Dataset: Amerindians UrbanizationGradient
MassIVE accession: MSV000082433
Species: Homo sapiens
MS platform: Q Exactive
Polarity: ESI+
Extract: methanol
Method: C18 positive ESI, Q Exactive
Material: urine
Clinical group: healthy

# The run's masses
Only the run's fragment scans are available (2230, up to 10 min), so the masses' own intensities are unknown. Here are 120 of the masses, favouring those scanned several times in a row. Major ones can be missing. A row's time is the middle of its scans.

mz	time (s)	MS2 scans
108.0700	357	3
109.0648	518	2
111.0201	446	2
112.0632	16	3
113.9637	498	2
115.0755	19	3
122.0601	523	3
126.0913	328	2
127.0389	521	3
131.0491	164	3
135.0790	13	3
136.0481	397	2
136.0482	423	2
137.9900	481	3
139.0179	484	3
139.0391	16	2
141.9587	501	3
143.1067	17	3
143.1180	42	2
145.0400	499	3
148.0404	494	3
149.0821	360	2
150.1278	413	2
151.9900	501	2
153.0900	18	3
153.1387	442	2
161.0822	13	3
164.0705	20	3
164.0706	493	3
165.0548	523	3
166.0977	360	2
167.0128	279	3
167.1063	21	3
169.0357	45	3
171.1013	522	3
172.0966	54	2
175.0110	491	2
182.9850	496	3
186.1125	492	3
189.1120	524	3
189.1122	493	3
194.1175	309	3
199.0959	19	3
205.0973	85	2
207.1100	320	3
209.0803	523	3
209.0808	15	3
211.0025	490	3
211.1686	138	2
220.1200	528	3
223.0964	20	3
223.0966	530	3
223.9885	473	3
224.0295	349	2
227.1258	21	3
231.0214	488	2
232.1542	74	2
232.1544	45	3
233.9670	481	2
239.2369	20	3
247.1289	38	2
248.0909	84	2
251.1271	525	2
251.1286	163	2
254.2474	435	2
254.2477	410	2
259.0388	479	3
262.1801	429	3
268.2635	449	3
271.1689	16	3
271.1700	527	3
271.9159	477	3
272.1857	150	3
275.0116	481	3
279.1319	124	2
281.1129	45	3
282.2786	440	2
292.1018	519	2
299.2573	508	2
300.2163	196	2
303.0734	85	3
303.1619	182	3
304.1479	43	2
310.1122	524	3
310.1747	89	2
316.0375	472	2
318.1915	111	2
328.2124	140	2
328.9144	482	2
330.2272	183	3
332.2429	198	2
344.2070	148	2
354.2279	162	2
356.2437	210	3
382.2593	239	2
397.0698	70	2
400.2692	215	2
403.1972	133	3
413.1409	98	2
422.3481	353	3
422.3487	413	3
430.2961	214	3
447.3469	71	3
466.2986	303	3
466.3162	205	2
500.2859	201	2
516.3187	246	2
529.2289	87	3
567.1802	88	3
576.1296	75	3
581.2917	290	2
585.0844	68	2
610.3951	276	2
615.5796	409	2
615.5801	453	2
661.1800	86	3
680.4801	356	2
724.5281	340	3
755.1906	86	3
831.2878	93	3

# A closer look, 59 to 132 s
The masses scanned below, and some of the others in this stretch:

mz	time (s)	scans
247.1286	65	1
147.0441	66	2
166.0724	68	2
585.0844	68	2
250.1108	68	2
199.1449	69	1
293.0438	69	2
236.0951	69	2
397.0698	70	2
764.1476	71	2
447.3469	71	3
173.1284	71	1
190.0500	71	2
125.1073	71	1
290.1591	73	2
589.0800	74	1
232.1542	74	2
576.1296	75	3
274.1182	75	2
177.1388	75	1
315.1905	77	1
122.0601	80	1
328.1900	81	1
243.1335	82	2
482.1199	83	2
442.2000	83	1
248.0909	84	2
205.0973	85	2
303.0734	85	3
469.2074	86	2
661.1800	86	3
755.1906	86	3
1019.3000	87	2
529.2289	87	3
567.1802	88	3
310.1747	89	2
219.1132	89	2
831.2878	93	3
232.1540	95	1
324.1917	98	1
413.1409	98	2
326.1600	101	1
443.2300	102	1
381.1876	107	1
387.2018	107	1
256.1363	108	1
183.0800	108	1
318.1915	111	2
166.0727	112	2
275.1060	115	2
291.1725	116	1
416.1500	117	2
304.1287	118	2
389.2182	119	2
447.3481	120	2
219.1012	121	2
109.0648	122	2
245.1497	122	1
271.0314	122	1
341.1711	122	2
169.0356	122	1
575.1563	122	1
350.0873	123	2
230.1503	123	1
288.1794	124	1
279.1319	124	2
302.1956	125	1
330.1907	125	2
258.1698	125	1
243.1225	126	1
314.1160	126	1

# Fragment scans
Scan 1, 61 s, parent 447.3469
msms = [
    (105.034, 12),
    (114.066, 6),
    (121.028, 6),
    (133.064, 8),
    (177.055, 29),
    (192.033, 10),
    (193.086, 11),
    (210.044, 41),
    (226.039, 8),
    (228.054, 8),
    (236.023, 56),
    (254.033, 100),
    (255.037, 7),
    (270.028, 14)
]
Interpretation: Tentative composition C28H47O4+. This scan alone may not settle the call. Some main peaks are unassigned, so the spectrum may be mixed.

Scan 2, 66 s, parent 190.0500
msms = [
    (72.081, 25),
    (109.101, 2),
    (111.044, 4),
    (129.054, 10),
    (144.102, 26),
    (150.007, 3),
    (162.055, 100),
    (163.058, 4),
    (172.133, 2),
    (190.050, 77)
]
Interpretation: Ion C10H8NO3+, likely [M+H]+ of C10H7NO3; structure open. Confidence 0.96.
Peak assignments: 162.055: C9H8NO2+ loss of CO; 190.050: C10H8NO3+ precursor

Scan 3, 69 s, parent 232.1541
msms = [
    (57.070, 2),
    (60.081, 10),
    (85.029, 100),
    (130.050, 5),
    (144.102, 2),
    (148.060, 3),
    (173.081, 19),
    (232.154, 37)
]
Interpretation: Lipid: CAR 4:0 (C11H21NO4, [M+H]+). Branching and the place of the chain on the backbone are not determined.
Peak assignments: 60.081: C3H10N+; 85.029: C4H5O2+; 130.050: C5H8NO3+; 173.081: C8H13O4+ loss of C3H9N; 232.154: C11H22NO4+ precursor

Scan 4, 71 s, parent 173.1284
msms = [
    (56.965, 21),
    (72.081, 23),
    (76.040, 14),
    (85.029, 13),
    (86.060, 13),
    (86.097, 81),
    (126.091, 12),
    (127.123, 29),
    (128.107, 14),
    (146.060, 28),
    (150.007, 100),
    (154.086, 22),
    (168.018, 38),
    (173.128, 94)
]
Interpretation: Ion C8H17N2O2+, likely [M+H]+ of C8H16N2O2; structure open. Confidence 0.79.
Peak assignments: 72.081: C4H10N+; 76.040: C2H6NO2+ loss of C6H11N; 85.029: C4H5O2+ loss of C4H12N2; 86.060: C4H8NO+ loss of C4H9NO; 86.097: C5H12N+ loss of C3H5NO2; 126.091: C7H12NO+ loss of CH5NO; 127.123: C7H15N2+ loss of CH2O2; 128.107: C7H14NO+ loss of CH3NO; 173.128: C8H17N2O2+ precursor

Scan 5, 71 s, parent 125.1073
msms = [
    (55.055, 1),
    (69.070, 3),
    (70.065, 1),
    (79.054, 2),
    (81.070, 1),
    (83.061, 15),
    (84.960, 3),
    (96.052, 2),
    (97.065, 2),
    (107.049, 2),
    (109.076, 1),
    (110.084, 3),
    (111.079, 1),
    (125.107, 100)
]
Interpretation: Ion formula C7H13N2+; adduct and structure open. Confidence 0.95.
Peak assignments: 55.055: C4H7+ loss of C3H6N2; 69.070: C5H9+ loss of C2H4N2; 70.065: C4H8N+ loss of C3H5N; 79.054: C6H7+ loss of CH6N2; 81.070: C6H9+ loss of CH4N2; 83.061: C4H7N2+ loss of C3H6; 109.076: C6H9N2+ loss of CH4; 125.107: C7H13N2+ precursor

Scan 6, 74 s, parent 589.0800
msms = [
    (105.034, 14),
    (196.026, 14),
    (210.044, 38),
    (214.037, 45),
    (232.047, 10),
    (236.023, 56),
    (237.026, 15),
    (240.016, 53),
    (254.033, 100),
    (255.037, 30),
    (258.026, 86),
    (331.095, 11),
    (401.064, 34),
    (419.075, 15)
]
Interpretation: Formula candidates: C22H25N2O13S2+, score 0.34.

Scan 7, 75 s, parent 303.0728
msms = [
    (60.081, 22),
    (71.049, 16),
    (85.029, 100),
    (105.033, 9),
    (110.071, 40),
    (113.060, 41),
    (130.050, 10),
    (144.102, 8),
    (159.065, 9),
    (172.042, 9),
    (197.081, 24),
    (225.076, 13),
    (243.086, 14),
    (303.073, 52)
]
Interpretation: Low-mass fragments fit 130.050 C5H8NO3+, 85.029 C4H5O2+, 71.049 C4H7O+, 60.081 C3H10N+. Commonly read as 85.029 (the acylcarnitine marker), though other structures fit.

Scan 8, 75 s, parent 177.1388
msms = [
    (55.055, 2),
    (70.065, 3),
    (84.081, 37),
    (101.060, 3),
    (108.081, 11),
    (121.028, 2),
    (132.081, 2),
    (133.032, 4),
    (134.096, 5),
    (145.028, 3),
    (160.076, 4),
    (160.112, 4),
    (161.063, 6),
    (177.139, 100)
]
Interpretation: Ion C11H17N2+, likely [M+H]+ of C11H16N2; structure open. Confidence 0.71.
Peak assignments: 55.055: C4H7+; 70.065: C4H8N+; 84.081: C5H10N+ loss of C6H7N; 108.081: C7H10N+ loss of C4H7N; 132.081: C9H10N+ loss of C2H7N; 134.096: C9H12N+ loss of C2H5N; 160.112: C11H14N+ loss of NH3; 177.139: C11H17N2+ precursor

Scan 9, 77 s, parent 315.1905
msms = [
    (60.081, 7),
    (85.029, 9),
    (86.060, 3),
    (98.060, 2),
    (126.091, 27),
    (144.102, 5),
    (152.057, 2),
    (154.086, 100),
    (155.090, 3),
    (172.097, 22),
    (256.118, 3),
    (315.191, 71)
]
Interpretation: Ion C15H27N2O5+, likely [M+H]+ of C15H26N2O5; structure open. Confidence 0.87. Likely class: Carboxylic acids and derivatives. This scan alone may not settle the call.
Peak assignments: 60.081: C3H10N+; 85.029: C4H5O2+; 126.091: C7H12NO+; 144.102: C7H14NO2+; 154.086: C8H12NO2+; 172.097: C8H14NO3+; 315.191: C15H27N2O5+ precursor

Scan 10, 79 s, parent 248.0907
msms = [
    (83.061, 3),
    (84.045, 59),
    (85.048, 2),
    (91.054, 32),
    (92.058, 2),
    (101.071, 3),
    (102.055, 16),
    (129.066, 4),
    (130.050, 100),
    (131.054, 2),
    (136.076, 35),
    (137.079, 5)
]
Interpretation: [M+H-H2O]+ of C13H15NO5; a weak lead is N-Phenylacetylglutamic acid, O=C(O)CCC(NC(=O)Cc1ccccc1)C(=O)O or something close to it. Confidence 0.63.
Candidates for C13H15NO5 [M+H-H2O]+, with the chance of each: N-Phenylacetylglutamic acid, O=C(O)CCC(NC(=O)Cc1ccccc1)C(=O)O (45%); none of these (55%)
Peak assignments: 84.045: C4H6NO+; 91.054: C7H7+; 102.055: C4H8NO2+; 130.050: C5H8NO3+; 136.076: C8H10NO+

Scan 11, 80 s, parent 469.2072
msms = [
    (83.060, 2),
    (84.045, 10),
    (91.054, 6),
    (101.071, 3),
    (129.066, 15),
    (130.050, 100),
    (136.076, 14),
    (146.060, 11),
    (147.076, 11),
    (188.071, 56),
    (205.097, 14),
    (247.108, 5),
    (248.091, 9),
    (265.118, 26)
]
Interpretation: Tentative composition C24H29N4O6+. Confidence 0.76.
Peak assignments: 84.045: C4H6NO+; 91.054: C7H7+; 129.066: C5H9N2O2+; 130.050: C5H8NO3+; 136.076: C8H10NO+; 146.060: C9H8NO+; 147.076: C5H11N2O3+; 188.071: C11H10NO2+; 205.097: C11H13N2O2+; 247.108: C13H15N2O3+; 248.091: C13H14NO4+; 265.118: C13H17N2O4+

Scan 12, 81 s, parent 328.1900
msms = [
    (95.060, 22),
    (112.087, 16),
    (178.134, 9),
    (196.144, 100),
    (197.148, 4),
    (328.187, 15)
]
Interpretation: Low-mass fragments fit 112.087 C5H10N3+, 95.060 C5H7N2+.

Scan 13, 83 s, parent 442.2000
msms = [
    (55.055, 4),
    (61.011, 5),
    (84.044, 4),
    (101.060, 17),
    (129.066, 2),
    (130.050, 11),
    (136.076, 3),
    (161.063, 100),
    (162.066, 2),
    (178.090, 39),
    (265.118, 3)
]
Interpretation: Low-mass fragments fit 130.050 C5H8NO3+. Formula candidates: C20H32N3O6S+, score 0.35.

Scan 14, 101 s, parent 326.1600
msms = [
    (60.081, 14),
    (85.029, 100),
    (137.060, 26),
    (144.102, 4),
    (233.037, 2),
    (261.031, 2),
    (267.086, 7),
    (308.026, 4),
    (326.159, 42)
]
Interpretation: Ion C16H24NO6+, likely [M+H]+ of C16H23NO6; structure open. Confidence 0.94.
Candidates for C16H23NO6 [M+H]+, with the chance of each: COc1cc(CC(=O)OC(CC(=O)[O-])C[N+](C)(C)C)ccc1O (in silico) (15%); none of these (85%)
Peak assignments: 60.081: C3H10N+; 85.029: C4H5O2+; 137.060: C8H9O2+; 267.086: C13H15O6+ loss of C3H9N; 326.159: C16H24NO6+ precursor

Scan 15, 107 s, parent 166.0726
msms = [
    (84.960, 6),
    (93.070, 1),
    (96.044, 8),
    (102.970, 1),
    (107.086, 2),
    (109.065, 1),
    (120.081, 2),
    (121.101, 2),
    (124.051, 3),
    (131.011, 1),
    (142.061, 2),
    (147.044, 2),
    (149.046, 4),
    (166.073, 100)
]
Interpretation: Ion C6H8N5O+, likely [M+H]+ of C6H7N5O; structure open.

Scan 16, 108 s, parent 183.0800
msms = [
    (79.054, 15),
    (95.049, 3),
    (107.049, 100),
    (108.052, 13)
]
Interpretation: The ion is best explained as C13H11O+.
Peak assignments: 79.054: C6H7+; 107.049: C7H7O+ loss of C6H4

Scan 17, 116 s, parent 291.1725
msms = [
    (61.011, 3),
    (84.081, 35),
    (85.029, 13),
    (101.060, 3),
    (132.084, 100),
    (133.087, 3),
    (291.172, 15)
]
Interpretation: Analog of Met-Leu (CSCCC(N)C(=O)NC(CC(C)C)C(=O)O); mass difference +28.0313, +C2H4. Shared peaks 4, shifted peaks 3. So [M+H]+ of C13H26N2O3S. Treat the relationship as a lead only.
Peak assignments: 61.011: C2H5S+; 84.081: C5H10N+; 132.084: C6H14NS+; 291.172: C13H27N2O3S+ precursor

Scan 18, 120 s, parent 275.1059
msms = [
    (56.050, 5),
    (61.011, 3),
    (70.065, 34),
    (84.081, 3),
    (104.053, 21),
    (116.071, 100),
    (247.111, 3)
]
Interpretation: Ion C11H19N2O4S+, likely [M+H]+ of C11H18N2O4S; structure open. Confidence 1.00.
Candidates for C11H18N2O4S [M+H]+, with the chance of each: CSCCC(NC=O)C(=O)N1CCCC1C(=O)O (in silico) (23%); none of these (77%)
Peak assignments: 56.050: C3H6N+; 70.065: C4H8N+; 104.053: C4H10NS+; 116.071: C5H10NO2+

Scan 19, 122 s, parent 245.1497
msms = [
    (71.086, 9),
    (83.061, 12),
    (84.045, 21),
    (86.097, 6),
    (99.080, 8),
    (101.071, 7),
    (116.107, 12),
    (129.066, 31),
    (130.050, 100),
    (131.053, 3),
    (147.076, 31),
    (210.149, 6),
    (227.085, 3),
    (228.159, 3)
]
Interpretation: Level 2: C11H20N2O4 | [M+H]+ | C(CCCC)C(=O)NC(CCC(N)=O)C(=O)O.
Peak assignments: 71.086: C5H11+ (*CCCCC); 83.061: C4H7N2+; 84.045: C4H6NO+; 99.080: C6H11O+ (*C(=O)CCCCC); 101.071: C4H9N2O+; 116.107: C6H14NO+ (*NC(=O)CCCCC); 129.066: C5H9N2O2+; 130.050: C5H8NO3+ (*C(CCC(N)=O)C(=O)O); 147.076: C5H11N2O3+ (*NC(CCC(N)=O)C(=O)O)

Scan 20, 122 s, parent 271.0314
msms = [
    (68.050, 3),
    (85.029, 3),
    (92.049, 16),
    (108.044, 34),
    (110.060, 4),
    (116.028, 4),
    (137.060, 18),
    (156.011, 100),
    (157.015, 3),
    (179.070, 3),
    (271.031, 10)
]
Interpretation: [M+H]+, C9H10N4O2S2, Cc1nnc(NS(=O)(=O)c2ccc(N)cc2)s1, sulfamethizole [level 2] A positional isomer or stereoisomer could give the same spectrum.
Peak assignments: 92.049: C6H6N+ (*c1ccc(N)cc1); 108.044: C6H6NO+; 110.060: C6H8NO+; 116.028: C3H6N3S+; 156.011: C6H6NO2S+ (*S(=O)(=O)c1ccc(N)cc1); 271.031: C9H11N4O2S2+ precursor

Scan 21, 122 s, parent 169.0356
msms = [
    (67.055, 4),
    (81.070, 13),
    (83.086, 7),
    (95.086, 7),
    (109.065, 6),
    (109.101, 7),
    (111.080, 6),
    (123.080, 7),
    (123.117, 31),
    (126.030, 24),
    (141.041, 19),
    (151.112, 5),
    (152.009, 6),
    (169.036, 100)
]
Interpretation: Ion formula C5H5N4O3+; adduct and structure open.

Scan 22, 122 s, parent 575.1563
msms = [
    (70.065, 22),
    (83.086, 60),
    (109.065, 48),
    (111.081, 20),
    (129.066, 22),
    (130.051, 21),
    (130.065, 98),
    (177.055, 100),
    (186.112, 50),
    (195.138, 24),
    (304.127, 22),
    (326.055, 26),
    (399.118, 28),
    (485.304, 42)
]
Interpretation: Low-mass fragments fit 130.065 C9H8N+, 130.051 C5H8NO3+, 129.066 C5H9N2O2+, 111.081 C7H11O+, 109.065 C7H9O+, 83.086 C6H11+, 70.065 C4H8N+. Commonly read as 130.065 (indole methylene), 70.065 (proline immonium), though other structures fit.

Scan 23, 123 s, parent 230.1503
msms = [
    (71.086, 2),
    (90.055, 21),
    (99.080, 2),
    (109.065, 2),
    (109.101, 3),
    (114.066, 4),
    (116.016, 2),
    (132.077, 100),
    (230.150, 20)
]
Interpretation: Ion C10H20N3O3+, likely [M+H]+ of C10H19N3O3; structure open. Confidence 0.98.
Peak assignments: 90.055: C3H8NO2+; 132.077: C4H10N3O2+ loss of C6H10O; 230.150: C10H20N3O3+ precursor

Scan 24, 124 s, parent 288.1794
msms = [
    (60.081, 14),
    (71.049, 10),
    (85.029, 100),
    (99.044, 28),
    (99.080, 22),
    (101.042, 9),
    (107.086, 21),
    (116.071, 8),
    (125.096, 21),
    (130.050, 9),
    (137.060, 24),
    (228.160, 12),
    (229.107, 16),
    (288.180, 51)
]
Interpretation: Level 3: CAR 7:1;O | C14H25NO5 | [M+H]+.
Peak assignments: 60.081: C3H10N+; 71.049: C4H7O+; 85.029: C4H5O2+; 99.044: C5H7O2+; 99.080: C6H11O+; 107.086: C8H11+; 116.071: C5H10NO2+; 125.096: C8H13O+; 130.050: C5H8NO3+; 137.060: C8H9O2+; 228.160: C12H22NO3+ loss of C2H4O2; 229.107: C11H17O5+ loss of C3H9N; 288.180: C14H26NO5+ precursor

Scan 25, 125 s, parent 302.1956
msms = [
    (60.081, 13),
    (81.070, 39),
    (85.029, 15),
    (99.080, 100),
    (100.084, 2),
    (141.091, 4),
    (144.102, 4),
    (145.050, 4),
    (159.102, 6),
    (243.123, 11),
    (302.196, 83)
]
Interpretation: Ion C15H28NO5+, likely [M+H]+ of C15H27NO5; structure open. Confidence 0.94.
Candidates for C15H27NO5 [M+H]+, with the chance of each: CC1CCCC(CC(=O)OC(CC(=O)[O-])C[N+](C)(C)C)O1 (in silico) (12%); CCC1CCC(CC(=O)OC(CC(=O)[O-])C[N+](C)(C)C)O1 (in silico) (3%); none of these (85%)
Peak assignments: 60.081: C3H10N+; 81.070: C6H9+; 85.029: C4H5O2+; 99.080: C6H11O+; 141.091: C8H13O2+; 145.050: C6H9O4+; 159.102: C8H15O3+; 243.123: C12H19O5+ loss of C3H9N; 302.196: C15H28NO5+ precursor

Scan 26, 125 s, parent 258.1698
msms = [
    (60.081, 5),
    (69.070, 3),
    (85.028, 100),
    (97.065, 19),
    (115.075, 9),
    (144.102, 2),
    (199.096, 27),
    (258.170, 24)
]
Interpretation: Level 3: CAR 6:1 | C13H23NO4 | [M+H]+. Double-bond position and branching are not determined.
Peak assignments: 60.081: C3H10N+; 85.028: C4H5O2+; 97.065: C6H9O+; 115.075: C6H11O2+; 199.096: C10H15O4+ loss of C3H9N; 258.170: C13H24NO4+ precursor

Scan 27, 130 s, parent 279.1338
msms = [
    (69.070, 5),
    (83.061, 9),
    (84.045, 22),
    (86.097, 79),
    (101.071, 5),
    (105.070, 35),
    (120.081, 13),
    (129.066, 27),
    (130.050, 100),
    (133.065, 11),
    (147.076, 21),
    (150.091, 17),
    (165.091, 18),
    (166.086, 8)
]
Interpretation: Ion C14H19N2O4+, likely [M+H]+ of C14H18N2O4; structure open. Confidence 0.98.
Peak assignments: 69.070: C5H9+; 83.061: C4H7N2+; 84.045: C4H6NO+; 86.097: C5H12N+; 101.071: C4H9N2O+; 105.070: C8H9+; 120.081: C8H10N+; 129.066: C5H9N2O2+; 130.050: C5H8NO3+; 133.065: C9H9O+; 147.076: C5H11N2O3+; 150.091: C9H12NO+; 165.091: C10H13O2+; 166.086: C9H12NO2+

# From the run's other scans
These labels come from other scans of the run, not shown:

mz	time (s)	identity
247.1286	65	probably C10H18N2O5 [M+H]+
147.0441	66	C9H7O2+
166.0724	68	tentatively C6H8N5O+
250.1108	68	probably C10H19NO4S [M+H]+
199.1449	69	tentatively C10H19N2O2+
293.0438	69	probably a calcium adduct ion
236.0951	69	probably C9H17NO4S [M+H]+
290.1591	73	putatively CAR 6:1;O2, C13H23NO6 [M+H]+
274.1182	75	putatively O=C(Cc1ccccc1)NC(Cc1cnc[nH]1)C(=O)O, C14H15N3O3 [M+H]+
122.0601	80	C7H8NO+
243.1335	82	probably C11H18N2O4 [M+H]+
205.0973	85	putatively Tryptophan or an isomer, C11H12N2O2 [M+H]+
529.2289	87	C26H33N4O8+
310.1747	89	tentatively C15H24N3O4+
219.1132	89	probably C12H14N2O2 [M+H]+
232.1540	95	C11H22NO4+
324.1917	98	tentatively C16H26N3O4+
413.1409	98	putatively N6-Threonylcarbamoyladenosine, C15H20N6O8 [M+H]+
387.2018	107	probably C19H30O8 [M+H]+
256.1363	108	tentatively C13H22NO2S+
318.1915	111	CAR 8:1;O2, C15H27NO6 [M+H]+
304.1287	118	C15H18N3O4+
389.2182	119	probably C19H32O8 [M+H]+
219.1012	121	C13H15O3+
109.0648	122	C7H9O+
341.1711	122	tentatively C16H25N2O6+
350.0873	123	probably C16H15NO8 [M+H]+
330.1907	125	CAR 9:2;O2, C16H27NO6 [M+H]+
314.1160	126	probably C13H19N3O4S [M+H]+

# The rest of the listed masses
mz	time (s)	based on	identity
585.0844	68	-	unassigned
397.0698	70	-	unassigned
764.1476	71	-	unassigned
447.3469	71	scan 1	tentatively C28H47O4+ (the spectrum may be mixed)
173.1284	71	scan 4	probably C8H16N2O2 [M+H]+
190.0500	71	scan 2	probably C10H7NO3 [M+H]+
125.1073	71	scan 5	C7H13N2+
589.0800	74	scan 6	unassigned
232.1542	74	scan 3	CAR 4:0, C11H21NO4 [M+H]+
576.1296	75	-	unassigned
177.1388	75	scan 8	probably C11H16N2 [M+H]+
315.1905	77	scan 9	probably C15H26N2O5 [M+H]+
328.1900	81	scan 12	unassigned
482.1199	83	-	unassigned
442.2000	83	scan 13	unassigned
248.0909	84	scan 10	tentatively N-Phenylacetylglutamic acid or an isomer, C13H15NO5 [M+H-H2O]+
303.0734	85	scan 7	unassigned
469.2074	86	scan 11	tentatively C24H29N4O6+
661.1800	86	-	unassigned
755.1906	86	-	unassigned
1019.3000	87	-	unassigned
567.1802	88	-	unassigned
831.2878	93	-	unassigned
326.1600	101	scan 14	probably C16H23NO6 [M+H]+
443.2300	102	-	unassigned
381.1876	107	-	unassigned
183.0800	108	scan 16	C13H11O+
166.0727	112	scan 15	probably C6H7N5O [M+H]+
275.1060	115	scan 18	probably C11H18N2O4S [M+H]+
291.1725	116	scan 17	probably C13H26N2O3S [M+H]+
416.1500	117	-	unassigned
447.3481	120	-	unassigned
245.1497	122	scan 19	putatively CCCCCC(=O)NC(CCC(N)=O)C(=O)O, C11H20N2O4 [M+H]+
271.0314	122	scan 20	putatively sulfamethizole, C9H10N4O2S2 [M+H]+, often an added standard
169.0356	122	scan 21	probably C5H5N4O3+
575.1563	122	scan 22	unassigned
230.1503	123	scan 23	probably C10H19N3O3 [M+H]+
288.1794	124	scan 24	CAR 7:1;O, C14H25NO5 [M+H]+
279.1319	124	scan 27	probably C14H18N2O4 [M+H]+
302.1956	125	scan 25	probably C15H27NO5 [M+H]+
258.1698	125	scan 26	CAR 6:1, C13H23NO4 [M+H]+
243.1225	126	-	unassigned